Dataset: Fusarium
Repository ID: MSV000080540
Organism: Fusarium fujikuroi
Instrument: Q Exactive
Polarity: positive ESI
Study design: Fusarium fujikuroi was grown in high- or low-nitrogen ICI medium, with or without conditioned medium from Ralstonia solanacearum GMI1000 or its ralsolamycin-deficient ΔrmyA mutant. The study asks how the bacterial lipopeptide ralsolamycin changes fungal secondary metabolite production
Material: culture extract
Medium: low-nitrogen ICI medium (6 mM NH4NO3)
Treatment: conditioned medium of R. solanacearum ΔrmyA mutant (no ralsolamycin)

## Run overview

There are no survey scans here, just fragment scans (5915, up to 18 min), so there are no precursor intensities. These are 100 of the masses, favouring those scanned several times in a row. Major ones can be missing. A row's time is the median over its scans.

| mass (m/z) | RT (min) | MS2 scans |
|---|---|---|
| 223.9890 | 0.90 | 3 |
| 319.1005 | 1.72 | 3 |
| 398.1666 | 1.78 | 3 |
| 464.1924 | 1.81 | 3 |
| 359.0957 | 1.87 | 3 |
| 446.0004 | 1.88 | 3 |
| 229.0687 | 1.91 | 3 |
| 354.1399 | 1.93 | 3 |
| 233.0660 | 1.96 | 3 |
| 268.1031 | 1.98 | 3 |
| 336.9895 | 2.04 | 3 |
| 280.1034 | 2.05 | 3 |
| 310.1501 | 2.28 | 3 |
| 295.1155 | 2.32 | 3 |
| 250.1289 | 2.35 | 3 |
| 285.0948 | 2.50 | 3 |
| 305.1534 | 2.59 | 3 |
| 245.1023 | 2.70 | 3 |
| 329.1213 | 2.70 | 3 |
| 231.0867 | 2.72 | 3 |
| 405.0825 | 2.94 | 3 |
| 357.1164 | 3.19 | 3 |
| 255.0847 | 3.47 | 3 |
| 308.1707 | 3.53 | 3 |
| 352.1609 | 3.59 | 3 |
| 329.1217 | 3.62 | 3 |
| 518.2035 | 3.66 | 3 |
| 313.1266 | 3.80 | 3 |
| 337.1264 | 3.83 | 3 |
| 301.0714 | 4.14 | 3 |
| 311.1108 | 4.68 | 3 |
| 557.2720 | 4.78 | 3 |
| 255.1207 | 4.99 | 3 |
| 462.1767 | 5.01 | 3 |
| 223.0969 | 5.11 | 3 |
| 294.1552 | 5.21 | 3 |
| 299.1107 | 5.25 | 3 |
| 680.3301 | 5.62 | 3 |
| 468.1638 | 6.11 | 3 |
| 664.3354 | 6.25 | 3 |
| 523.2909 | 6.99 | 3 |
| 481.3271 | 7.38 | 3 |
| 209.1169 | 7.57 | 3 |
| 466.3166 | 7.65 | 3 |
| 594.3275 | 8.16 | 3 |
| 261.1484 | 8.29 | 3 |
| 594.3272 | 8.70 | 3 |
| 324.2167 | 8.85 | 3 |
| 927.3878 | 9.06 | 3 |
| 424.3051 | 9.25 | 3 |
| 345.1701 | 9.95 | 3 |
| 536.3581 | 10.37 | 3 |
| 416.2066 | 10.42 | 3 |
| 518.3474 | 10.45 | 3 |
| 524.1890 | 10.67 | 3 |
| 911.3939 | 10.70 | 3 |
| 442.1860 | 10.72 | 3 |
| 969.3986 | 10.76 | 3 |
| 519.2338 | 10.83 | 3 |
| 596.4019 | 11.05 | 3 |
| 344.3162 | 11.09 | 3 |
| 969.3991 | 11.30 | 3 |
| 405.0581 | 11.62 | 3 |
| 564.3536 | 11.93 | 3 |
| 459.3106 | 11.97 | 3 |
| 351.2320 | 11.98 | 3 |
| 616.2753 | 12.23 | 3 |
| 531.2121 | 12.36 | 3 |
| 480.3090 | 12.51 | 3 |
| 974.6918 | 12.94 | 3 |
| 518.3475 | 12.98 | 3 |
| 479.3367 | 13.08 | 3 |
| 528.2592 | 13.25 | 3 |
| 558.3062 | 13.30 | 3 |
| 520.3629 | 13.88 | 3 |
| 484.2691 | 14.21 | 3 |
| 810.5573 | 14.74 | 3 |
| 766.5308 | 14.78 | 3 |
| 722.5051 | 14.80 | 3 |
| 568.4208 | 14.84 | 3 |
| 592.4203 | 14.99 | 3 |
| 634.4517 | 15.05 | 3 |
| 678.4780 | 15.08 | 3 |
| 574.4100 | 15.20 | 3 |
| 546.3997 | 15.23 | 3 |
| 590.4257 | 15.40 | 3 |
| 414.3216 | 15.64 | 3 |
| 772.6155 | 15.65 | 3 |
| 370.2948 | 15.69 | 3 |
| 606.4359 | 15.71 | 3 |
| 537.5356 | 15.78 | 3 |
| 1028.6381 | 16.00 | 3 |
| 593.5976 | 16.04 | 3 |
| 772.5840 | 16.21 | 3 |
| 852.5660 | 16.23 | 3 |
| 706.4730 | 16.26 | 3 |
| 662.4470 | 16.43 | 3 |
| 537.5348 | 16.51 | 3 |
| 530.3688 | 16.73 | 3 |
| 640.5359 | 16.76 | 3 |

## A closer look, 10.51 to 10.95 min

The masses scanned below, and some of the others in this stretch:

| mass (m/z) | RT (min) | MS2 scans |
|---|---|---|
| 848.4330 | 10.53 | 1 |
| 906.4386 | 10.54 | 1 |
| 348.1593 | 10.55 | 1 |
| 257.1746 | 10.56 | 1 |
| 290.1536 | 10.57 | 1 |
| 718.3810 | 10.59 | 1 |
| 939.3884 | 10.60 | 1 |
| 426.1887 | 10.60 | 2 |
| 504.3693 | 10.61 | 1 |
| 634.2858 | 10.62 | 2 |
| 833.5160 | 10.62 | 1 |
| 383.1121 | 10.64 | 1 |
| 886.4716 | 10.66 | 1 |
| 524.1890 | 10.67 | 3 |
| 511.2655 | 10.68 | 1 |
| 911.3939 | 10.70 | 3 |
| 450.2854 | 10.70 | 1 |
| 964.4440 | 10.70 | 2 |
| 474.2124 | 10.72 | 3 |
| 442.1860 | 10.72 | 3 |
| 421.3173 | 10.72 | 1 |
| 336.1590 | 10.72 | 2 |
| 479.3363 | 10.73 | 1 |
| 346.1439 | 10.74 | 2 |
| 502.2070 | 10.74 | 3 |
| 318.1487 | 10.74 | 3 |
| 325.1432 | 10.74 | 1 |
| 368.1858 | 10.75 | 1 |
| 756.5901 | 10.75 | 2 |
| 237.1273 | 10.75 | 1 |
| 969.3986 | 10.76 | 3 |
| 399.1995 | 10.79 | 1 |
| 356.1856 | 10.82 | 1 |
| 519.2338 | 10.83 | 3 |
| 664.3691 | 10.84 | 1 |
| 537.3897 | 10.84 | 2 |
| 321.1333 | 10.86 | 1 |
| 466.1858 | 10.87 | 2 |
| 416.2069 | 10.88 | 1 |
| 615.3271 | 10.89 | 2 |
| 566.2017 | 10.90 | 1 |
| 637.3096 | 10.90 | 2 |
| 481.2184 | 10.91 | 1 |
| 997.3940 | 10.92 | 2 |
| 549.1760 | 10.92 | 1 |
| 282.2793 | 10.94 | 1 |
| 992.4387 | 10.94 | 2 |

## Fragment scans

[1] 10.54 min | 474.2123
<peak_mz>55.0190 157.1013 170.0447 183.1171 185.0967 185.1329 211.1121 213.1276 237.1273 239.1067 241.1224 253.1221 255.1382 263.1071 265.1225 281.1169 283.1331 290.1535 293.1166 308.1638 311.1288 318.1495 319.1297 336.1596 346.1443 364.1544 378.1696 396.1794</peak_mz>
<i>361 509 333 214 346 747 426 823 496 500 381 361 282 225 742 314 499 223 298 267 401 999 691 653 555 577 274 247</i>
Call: Reads as calcium adduct ion (CaC16H39N4O7Cl+). Confidence 0.51.

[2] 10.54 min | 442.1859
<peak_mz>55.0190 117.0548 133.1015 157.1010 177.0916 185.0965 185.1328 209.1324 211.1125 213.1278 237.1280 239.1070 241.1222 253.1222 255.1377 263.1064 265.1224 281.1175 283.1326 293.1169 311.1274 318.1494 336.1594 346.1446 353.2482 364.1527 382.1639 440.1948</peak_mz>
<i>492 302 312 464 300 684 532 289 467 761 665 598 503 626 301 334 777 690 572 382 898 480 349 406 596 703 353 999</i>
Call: Ion C24H28NO7+, likely [M+H]+ of C24H27NO7; structure open. Confidence 0.82.
Peaks: 55.0190 C3H3O+; 117.0548 C5H9O3+; 133.1015 C10H13+; 157.1010 C12H13+; 177.0916 C11H13O2+; 185.0965 C13H13O+; 185.1328 C14H17+; 209.1324 C16H17+; 211.1125 C15H15O+; 213.1278 C15H17O+; 237.1280 C17H17O+; 239.1070 C16H15O2+; 241.1222 C16H17O2+; 253.1222 C17H17O2+; 265.1224 C18H17O2+; 281.1175 C18H17O3+; 318.1494 C21H20NO2+; 336.1594 C21H22NO3+; 346.1446 C22H20NO3+; 364.1527 C19H24O7+•
Structure candidates for C24H27NO7 [M+H]+, most likely first: Platensimycin, CC12CC34C=CC(=O)C(C)(CCC(=O)Nc5c(O)ccc(C(=O)O)c5O)C3C(CC1C4)O2 (0.43); Platencin A1, C=C1CC23C=CC(=O)C(C)(CCC(=O)Nc4c(O)ccc(C(=O)O)c4O)C2CC1CC3O (0.09); Platencin a2, C=C1CC23C=CC(=O)C(C)(CCC(=O)Nc4c(O)ccc(C(=O)O)c4O)C2C(O)C1CC3 (0.08); not listed (0.40)

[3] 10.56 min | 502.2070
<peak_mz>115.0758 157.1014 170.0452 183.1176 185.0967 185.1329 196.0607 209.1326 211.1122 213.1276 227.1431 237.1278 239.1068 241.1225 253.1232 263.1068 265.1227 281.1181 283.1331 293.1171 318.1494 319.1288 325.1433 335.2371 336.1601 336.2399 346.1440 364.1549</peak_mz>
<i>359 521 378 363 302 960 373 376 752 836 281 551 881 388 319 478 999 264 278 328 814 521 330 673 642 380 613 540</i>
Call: Ion C26H32NO9+, likely [M+H]+ of C26H31NO9; structure open. Confidence 0.94.
Peaks: 115.0758 C6H11O2+; 157.1014 C12H13+; 170.0452 C7H8NO4+; 183.1176 C14H15+; 185.0967 C13H13O+; 185.1329 C14H17+; 196.0607 C9H10NO4+; 209.1326 C16H17+; 211.1122 C15H15O+; 213.1276 C15H17O+; 227.1431 C16H19O+; 237.1278 C17H17O+; 239.1068 C16H15O2+; 241.1225 C16H17O2+; 253.1232 C17H17O2+; 263.1068 C18H15O2+; 265.1227 C18H17O2+; 281.1181 C18H17O3+; 283.1331 C18H19O3+; 293.1171 C19H17O3+; 318.1494 C21H20NO2+; 325.1433 C20H21O4+; 336.1601 C21H22NO3+; 364.1549 C22H22NO4+

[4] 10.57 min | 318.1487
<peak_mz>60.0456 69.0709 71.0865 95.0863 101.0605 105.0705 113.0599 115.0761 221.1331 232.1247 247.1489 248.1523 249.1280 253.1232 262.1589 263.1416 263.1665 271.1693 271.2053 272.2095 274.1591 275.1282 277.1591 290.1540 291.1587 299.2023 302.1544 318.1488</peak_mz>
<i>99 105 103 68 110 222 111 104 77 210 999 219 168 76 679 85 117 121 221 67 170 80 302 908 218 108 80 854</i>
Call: The ion is C21H20NO2+. Another ion of the same compound would help confirm this. Confidence 0.94.
Peaks: 60.0456 C2H6NO+; 69.0709 C5H9+; 71.0865 C5H11+; 95.0863 C7H11+; 101.0605 C5H9O2+; 105.0705 C8H9+; 113.0599 C6H9O2+; 115.0761 C6H11O2+; 221.1331 C17H17+; 232.1247 C18H16+•; 247.1489 C19H19+; 249.1280 C18H17O+; 253.1232 C17H17O2+; 262.1589 C19H20N+; 274.1591 C20H20N+; 290.1540 C20H20NO+; 318.1488 precursor

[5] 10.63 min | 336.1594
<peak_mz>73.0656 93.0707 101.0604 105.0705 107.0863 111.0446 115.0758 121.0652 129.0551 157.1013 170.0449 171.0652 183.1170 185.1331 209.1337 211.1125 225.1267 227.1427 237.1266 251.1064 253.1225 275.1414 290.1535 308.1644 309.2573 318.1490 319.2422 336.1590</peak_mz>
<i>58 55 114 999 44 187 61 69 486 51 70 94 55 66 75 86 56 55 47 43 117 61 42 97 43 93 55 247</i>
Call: The ion is C21H22NO3+. Confidence 0.98.
Peaks: 73.0656 C4H9O+; 93.0707 C7H9+; 101.0604 C5H9O2+; 105.0705 C8H9+; 107.0863 C8H11+; 111.0446 C6H7O2+; 115.0758 C6H11O2+; 121.0652 C8H9O+; 129.0551 C6H9O3+; 157.1013 C12H13+; 183.1170 C14H15+; 185.1331 C14H17+; 209.1337 C16H17+; 211.1125 C15H15O+; 253.1225 C17H17O2+; 308.1644 C20H22NO2+; 318.1490 C21H20NO2+; 336.1590 precursor

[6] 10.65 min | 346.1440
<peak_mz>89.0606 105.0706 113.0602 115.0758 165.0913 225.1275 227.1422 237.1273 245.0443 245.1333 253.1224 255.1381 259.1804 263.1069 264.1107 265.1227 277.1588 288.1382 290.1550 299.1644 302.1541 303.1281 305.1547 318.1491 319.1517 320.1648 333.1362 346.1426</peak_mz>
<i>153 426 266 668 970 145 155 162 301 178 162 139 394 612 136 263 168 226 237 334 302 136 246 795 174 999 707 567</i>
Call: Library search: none. No formula scored well. By mass alone: 115.0758 C6H11O2+, 113.0602 C6H9O2+, 105.0706 C8H9+, 89.0606 C4H9O2+. Possible markers: 89.0606 (polyethylene glycol unit).

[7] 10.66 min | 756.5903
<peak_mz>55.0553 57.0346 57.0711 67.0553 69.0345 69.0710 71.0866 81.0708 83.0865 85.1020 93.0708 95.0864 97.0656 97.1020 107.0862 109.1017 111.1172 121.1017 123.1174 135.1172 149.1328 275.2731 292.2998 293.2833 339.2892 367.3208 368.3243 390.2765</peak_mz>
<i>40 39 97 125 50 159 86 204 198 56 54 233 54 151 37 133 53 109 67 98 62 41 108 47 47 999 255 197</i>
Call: Ion C43H83NO7P+, likely [M+H]+ of C43H82NO7P; structure open. Confidence 0.98. Likely class: Glycerophospholipids.
Peaks: 57.0711 C4H9+; 67.0553 C5H7+; 69.0345 C4H5O+; 69.0710 C5H9+; 71.0866 C5H11+; 81.0708 C6H9+; 83.0865 C6H11+; 85.1020 C6H13+; 93.0708 C7H9+; 95.0864 C7H11+; 97.0656 C6H9O+; 97.1020 C7H13+; 109.1017 C8H13+; 111.1172 C8H15+; 121.1017 C9H13+; 123.1174 C9H15+; 135.1172 C10H15+; 149.1328 C11H17+; 292.2998 C20H38N+; 339.2892 C21H39O3+; 367.3208 C23H43O3+; 390.2765 C20H41NO4P+

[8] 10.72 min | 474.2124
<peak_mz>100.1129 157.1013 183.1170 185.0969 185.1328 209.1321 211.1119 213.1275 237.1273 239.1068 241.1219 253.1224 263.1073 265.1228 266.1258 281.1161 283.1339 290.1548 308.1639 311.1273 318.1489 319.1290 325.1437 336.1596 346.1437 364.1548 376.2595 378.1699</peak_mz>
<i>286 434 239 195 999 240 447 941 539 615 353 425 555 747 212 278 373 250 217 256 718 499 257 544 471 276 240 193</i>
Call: Reads as calcium adduct ion (CaC16H39N4O7Cl+). Confidence 0.51.

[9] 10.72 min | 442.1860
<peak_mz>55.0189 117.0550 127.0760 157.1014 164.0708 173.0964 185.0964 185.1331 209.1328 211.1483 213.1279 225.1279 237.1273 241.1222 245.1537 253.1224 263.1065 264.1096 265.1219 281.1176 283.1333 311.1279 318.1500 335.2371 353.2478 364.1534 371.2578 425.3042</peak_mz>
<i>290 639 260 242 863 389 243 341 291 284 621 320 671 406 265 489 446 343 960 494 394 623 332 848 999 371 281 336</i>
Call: Ion C24H28NO7+, likely [M+H]+ of C24H27NO7; structure open. Confidence 0.75.
Peaks: 55.0189 C3H3O+; 117.0550 C5H9O3+; 127.0760 C7H11O2+; 157.1014 C12H13+; 164.0708 C9H10NO2+; 173.0964 C12H13O+; 185.0964 C13H13O+; 185.1331 C14H17+; 209.1328 C16H17+; 211.1483 C16H19+; 213.1279 C15H17O+; 225.1279 C16H17O+; 237.1273 C17H17O+; 241.1222 C16H17O2+; 245.1537 C16H21O2+; 253.1224 C17H17O2+; 263.1065 C18H15O2+; 264.1096 C10H18NO7+; 281.1176 C18H17O3+; 283.1333 C18H19O3+; 311.1279 C19H19O4+; 318.1500 C21H20NO2+; 364.1534 C19H24O7+•
Structure candidates for C24H27NO7 [M+H]+, most likely first: Platensimycin, CC12CC34C=CC(=O)C(C)(CCC(=O)Nc5c(O)ccc(C(=O)O)c5O)C3C(CC1C4)O2 (0.12); Platencin A1, C=C1CC23C=CC(=O)C(C)(CCC(=O)Nc4c(O)ccc(C(=O)O)c4O)C2CC1CC3O (0.05); not listed (0.83)

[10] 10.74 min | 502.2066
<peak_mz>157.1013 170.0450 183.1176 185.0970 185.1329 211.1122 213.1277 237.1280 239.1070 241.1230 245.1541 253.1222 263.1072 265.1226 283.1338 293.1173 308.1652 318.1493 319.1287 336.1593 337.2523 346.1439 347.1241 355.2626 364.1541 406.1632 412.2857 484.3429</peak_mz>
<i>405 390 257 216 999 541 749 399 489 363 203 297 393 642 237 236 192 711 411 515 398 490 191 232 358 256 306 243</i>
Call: Ion C26H32NO9+, likely [M+H]+ of C26H31NO9; structure open. Confidence 0.94.
Peaks: 157.1013 C12H13+; 170.0450 C7H8NO4+; 183.1176 C14H15+; 185.0970 C13H13O+; 185.1329 C14H17+; 211.1122 C15H15O+; 213.1277 C15H17O+; 237.1280 C17H17O+; 239.1070 C16H15O2+; 241.1230 C16H17O2+; 245.1541 C16H21O2+; 253.1222 C17H17O2+; 263.1072 C18H15O2+; 265.1226 C18H17O2+; 283.1338 C18H19O3+; 293.1173 C19H17O3+; 308.1652 C20H22NO2+; 318.1493 C21H20NO2+; 319.1287 C13H21NO8+•; 336.1593 C21H22NO3+; 346.1439 C19H22O6+•; 364.1541 C22H22NO4+; 406.1632 C21H26O8+•

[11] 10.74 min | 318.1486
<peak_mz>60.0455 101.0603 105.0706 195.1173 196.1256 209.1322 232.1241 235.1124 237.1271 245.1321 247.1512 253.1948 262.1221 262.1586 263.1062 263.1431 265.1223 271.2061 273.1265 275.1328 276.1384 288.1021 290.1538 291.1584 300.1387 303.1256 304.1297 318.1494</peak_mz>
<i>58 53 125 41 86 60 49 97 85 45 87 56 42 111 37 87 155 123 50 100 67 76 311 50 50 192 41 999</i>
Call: Ion C21H20NO2+, likely [M+H]+ of C21H19NO2; structure open. Confidence 0.79.
Peaks: 60.0455 C2H6NO+; 101.0603 C5H9O2+; 105.0706 C8H9+; 195.1173 C15H15+; 196.1256 C15H16+•; 235.1124 C17H15O+; 263.1431 C19H19O+; 265.1223 C18H17O2+; 276.1384 C19H18NO+; 288.1021 C19H14NO2+; 290.1538 C20H20NO+; 300.1387 C21H18NO+; 303.1256 C20H17NO2+•; 318.1494 precursor

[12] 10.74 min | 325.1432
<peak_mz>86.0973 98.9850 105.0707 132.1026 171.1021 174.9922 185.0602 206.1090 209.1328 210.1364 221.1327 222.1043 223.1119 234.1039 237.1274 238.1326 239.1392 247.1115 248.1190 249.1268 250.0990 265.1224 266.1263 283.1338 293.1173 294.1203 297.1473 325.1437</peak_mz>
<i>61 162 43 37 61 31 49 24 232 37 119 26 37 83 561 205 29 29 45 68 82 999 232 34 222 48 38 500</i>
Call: Best ion formula, uncertain: C20H21O4+. Confidence 0.79.
Peaks: 105.0707 C8H9+; 171.1021 C9H15O3+; 185.0602 C12H9O2+; 209.1328 C16H17+; 221.1327 C17H17+; 237.1274 C17H17O+; 265.1224 C18H17O2+; 293.1173 C19H17O3+; 325.1437 precursor

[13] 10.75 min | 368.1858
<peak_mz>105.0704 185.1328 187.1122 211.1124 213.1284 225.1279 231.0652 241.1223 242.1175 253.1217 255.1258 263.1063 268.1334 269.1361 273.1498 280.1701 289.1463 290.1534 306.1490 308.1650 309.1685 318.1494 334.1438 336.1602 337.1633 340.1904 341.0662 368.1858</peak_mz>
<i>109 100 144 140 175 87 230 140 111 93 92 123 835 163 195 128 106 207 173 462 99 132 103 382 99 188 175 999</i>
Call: Best ion formula, uncertain: C22H26NO4+. Confidence 0.89.
Peaks: 105.0704 C8H9+; 185.1328 C14H17+; 187.1122 C13H15O+; 211.1124 C15H15O+; 213.1284 C15H17O+; 225.1279 C16H17O+; 231.0652 C13H11O4+; 241.1223 C16H17O2+; 242.1175 C15H16NO2+; 255.1258 C16H17NO2+•; 268.1334 C17H18NO2+; 273.1498 C17H21O3+; 280.1701 C19H22NO+; 289.1463 C20H19NO+•; 290.1534 C17H22O4+•; 306.1490 C20H20NO2+; 308.1650 C20H22NO2+; 318.1494 C21H20NO2+; 334.1438 C21H20NO3+; 336.1602 C21H22NO3+; 368.1858 precursor

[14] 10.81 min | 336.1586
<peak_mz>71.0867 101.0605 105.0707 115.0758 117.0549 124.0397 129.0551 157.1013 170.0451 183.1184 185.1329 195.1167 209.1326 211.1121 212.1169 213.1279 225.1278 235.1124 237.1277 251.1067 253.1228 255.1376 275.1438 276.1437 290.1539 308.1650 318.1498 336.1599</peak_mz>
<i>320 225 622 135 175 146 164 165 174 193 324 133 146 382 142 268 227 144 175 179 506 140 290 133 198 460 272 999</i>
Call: The ion is C21H22NO3+. Confidence 0.98.
Peaks: 71.0867 C5H11+; 101.0605 C5H9O2+; 105.0707 C8H9+; 115.0758 C6H11O2+; 117.0549 C5H9O3+; 124.0397 C6H6NO2+; 129.0551 C6H9O3+; 157.1013 C12H13+; 183.1184 C14H15+; 185.1329 C14H17+; 195.1167 C15H15+; 209.1326 C16H17+; 211.1121 C15H15O+; 213.1279 C15H17O+; 225.1278 C16H17O+; 235.1124 C17H15O+; 237.1277 C17H17O+; 251.1067 C17H15O2+; 253.1228 C17H17O2+; 275.1438 C20H19O+; 290.1539 C20H20NO+; 308.1650 C20H22NO2+; 318.1498 C21H20NO2+; 336.1599 precursor

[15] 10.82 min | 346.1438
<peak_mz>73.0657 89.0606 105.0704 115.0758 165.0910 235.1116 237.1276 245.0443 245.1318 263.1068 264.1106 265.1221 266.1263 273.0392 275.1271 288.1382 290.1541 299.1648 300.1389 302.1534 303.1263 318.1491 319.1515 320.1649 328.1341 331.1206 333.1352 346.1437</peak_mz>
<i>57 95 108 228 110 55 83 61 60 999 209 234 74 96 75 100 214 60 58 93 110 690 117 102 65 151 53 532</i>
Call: The ion is C22H20NO3+. Another ion of the same compound would help confirm this. Confidence 0.95.
Peaks: 73.0657 C4H9O+; 105.0704 C8H9+; 115.0758 C6H11O2+; 165.0910 C10H13O2+; 235.1116 C17H15O+; 237.1276 C17H17O+; 263.1068 C18H15O2+; 265.1221 C18H17O2+; 288.1382 C20H18NO+; 290.1541 C20H20NO+; 300.1389 C21H18NO+; 303.1263 C20H17NO2+•; 318.1491 C21H20NO2+; 328.1341 C22H18NO2+; 331.1206 C21H17NO3+•; 346.1437 precursor

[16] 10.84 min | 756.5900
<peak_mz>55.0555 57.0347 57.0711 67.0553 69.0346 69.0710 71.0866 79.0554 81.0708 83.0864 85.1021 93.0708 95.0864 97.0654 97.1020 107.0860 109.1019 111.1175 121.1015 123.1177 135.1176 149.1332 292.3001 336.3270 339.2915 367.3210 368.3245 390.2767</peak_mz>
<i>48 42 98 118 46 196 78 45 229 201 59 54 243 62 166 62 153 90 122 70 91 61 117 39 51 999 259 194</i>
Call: Ion C43H83NO7P+, likely [M+H]+ of C43H82NO7P; structure open. Confidence 0.98.
Peaks: 57.0347 C3H5O+; 57.0711 C4H9+; 67.0553 C5H7+; 69.0346 C4H5O+; 69.0710 C5H9+; 71.0866 C5H11+; 79.0554 C6H7+; 81.0708 C6H9+; 83.0864 C6H11+; 85.1021 C6H13+; 93.0708 C7H9+; 95.0864 C7H11+; 97.0654 C6H9O+; 97.1020 C7H13+; 107.0860 C8H11+; 109.1019 C8H13+; 111.1175 C8H15+; 121.1015 C9H13+; 123.1177 C9H15+; 135.1176 C10H15+; 149.1332 C11H17+; 292.3001 C20H38N+; 339.2915 C21H39O3+; 367.3210 C23H43O3+; 390.2767 C20H41NO4P+

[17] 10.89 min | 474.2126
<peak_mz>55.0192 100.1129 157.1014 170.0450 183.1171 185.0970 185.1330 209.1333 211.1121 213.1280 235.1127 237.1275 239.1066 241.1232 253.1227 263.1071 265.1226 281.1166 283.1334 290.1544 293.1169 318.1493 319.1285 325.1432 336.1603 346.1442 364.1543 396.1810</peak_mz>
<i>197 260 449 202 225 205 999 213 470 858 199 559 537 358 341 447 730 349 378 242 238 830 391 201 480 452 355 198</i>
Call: Reads as calcium adduct ion (CaC16H39N4O7Cl+). Confidence 0.51.

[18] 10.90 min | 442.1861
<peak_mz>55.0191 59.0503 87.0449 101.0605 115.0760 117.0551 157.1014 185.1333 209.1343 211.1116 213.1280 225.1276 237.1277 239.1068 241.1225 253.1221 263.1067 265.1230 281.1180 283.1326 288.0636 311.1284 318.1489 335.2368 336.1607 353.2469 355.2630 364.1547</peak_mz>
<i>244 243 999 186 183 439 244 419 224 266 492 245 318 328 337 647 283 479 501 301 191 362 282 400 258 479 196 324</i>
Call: Best ion formula, uncertain: C24H28NO7+. Confidence 0.85.
Peaks: 59.0503 C3H7O+; 87.0449 C4H7O2+; 101.0605 C5H9O2+; 115.0760 C6H11O2+; 117.0551 C5H9O3+; 157.1014 C12H13+; 185.1333 C14H17+; 211.1116 C15H15O+; 213.1280 C15H17O+; 225.1276 C16H17O+; 237.1277 C17H17O+; 239.1068 C16H15O2+; 241.1225 C16H17O2+; 263.1067 C18H15O2+; 265.1230 C18H17O2+; 281.1180 C18H17O3+; 288.0636 C15H12O6+•; 311.1284 C19H19O4+; 318.1489 C21H20NO2+; 336.1607 C21H22NO3+; 364.1547 C22H22NO4+

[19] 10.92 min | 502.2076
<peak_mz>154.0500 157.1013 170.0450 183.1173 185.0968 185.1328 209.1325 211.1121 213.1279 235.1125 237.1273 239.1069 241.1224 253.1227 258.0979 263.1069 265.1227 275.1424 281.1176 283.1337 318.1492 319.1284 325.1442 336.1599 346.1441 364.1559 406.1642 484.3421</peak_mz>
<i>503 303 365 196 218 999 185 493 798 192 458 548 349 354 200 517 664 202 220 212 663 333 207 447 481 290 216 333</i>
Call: Ion C26H32NO9+, likely [M+H]+ of C26H31NO9; structure open. Confidence 0.94.
Peaks: 154.0500 C7H8NO3+; 157.1013 C12H13+; 170.0450 C7H8NO4+; 183.1173 C14H15+; 185.0968 C13H13O+; 185.1328 C14H17+; 209.1325 C16H17+; 211.1121 C15H15O+; 213.1279 C15H17O+; 235.1125 C17H15O+; 237.1273 C17H17O+; 239.1069 C16H15O2+; 241.1224 C16H17O2+; 253.1227 C17H17O2+; 258.0979 C11H16NO6+; 263.1069 C18H15O2+; 265.1227 C18H17O2+; 281.1176 C18H17O3+; 283.1337 C18H19O3+; 318.1492 C21H20NO2+; 319.1284 C13H21NO8+•; 325.1442 C20H21O4+; 336.1599 C21H22NO3+; 364.1559 C22H22NO4+; 406.1642 C21H26O8+•

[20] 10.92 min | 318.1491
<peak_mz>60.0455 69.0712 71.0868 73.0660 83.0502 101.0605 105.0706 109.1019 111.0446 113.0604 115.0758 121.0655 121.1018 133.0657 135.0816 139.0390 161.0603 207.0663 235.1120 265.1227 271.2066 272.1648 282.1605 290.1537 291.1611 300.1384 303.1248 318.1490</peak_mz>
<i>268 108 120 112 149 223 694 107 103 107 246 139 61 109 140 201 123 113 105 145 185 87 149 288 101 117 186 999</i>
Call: Best ion formula, uncertain: C21H20NO2+. Another ion of the same compound would help confirm this. Confidence 0.78.
Peaks: 60.0455 C2H6NO+; 71.0868 C5H11+; 73.0660 C4H9O+; 83.0502 C5H7O+; 101.0605 C5H9O2+; 105.0706 C8H9+; 109.1019 C8H13+; 111.0446 C6H7O2+; 113.0604 C6H9O2+; 115.0758 C6H11O2+; 121.0655 C8H9O+; 121.1018 C9H13+; 133.0657 C9H9O+; 135.0816 C9H11O+; 161.0603 C10H9O2+; 235.1120 C17H15O+; 265.1227 C18H17O2+; 290.1537 C20H20NO+; 300.1384 C21H18NO+; 318.1490 precursor

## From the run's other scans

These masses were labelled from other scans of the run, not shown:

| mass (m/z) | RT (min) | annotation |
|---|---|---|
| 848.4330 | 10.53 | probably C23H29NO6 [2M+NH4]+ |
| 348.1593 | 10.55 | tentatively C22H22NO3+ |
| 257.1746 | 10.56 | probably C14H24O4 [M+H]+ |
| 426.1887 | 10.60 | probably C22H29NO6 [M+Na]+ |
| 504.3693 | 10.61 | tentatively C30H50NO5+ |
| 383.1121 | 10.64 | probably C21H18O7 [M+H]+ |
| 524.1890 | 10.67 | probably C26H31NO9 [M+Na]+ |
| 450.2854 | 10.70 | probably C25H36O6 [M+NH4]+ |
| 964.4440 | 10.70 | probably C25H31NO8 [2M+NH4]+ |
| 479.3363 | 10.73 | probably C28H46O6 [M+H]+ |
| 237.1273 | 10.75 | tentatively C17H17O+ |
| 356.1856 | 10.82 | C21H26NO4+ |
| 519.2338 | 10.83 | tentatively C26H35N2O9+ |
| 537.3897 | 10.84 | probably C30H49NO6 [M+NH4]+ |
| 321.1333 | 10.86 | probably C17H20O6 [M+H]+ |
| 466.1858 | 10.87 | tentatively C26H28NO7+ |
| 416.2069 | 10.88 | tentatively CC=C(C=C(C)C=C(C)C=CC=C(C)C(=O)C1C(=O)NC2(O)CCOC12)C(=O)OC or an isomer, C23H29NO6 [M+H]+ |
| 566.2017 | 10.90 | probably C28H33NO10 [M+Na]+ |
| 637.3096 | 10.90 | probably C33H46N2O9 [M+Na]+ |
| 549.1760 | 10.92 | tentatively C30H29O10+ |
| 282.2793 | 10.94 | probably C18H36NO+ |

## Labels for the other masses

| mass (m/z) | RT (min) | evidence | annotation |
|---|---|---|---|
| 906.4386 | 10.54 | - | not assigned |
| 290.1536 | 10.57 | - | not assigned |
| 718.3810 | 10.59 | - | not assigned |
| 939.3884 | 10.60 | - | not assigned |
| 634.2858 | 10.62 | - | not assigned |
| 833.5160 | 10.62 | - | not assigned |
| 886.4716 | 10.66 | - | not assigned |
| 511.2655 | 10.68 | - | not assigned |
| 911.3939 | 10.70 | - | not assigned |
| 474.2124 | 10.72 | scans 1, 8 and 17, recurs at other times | probably a calcium adduct ion (perhaps background, or a peak's tail) |
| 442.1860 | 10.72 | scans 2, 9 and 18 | probably C24H27NO7 [M+H]+ |
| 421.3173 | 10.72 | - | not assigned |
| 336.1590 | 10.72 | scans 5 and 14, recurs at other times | C21H22NO3+ (perhaps background, or a peak's tail) |
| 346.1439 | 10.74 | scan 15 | probably C22H20NO3+ |
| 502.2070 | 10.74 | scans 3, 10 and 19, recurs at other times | probably C26H31NO9 [M+H]+ (perhaps background, or a peak's tail) |
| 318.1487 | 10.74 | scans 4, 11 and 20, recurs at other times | probably C21H19NO2 [M+H]+ (perhaps background, or a peak's tail) |
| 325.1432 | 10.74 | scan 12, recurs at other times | tentatively C20H21O4+ (perhaps background, or a peak's tail) |
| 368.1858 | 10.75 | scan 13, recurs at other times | tentatively C22H26NO4+ (perhaps background, or a peak's tail) |
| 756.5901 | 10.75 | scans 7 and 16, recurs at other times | probably C43H82NO7P [M+H]+ (perhaps background, or a peak's tail) |
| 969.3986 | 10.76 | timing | probably [2M+Na]+ of the molecule that gives 964.4440 (C25H31NO8) |
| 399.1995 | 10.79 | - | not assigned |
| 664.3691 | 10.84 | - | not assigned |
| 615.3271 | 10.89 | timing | probably [M+H]+ of the molecule that gives 637.3096 (C33H46N2O9) |
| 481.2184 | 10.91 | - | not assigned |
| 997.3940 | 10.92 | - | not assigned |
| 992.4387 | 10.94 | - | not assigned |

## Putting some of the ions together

- At 10.70 min, 2 masses probably come from one molecule, C25H31NO8: 964.4440 [2M+NH4]+ and 969.3986 [2M+Na]+.
- At 10.90 min, 2 masses probably come from one molecule, C33H46N2O9: 637.3096 [M+Na]+ and 615.3271 [M+H]+.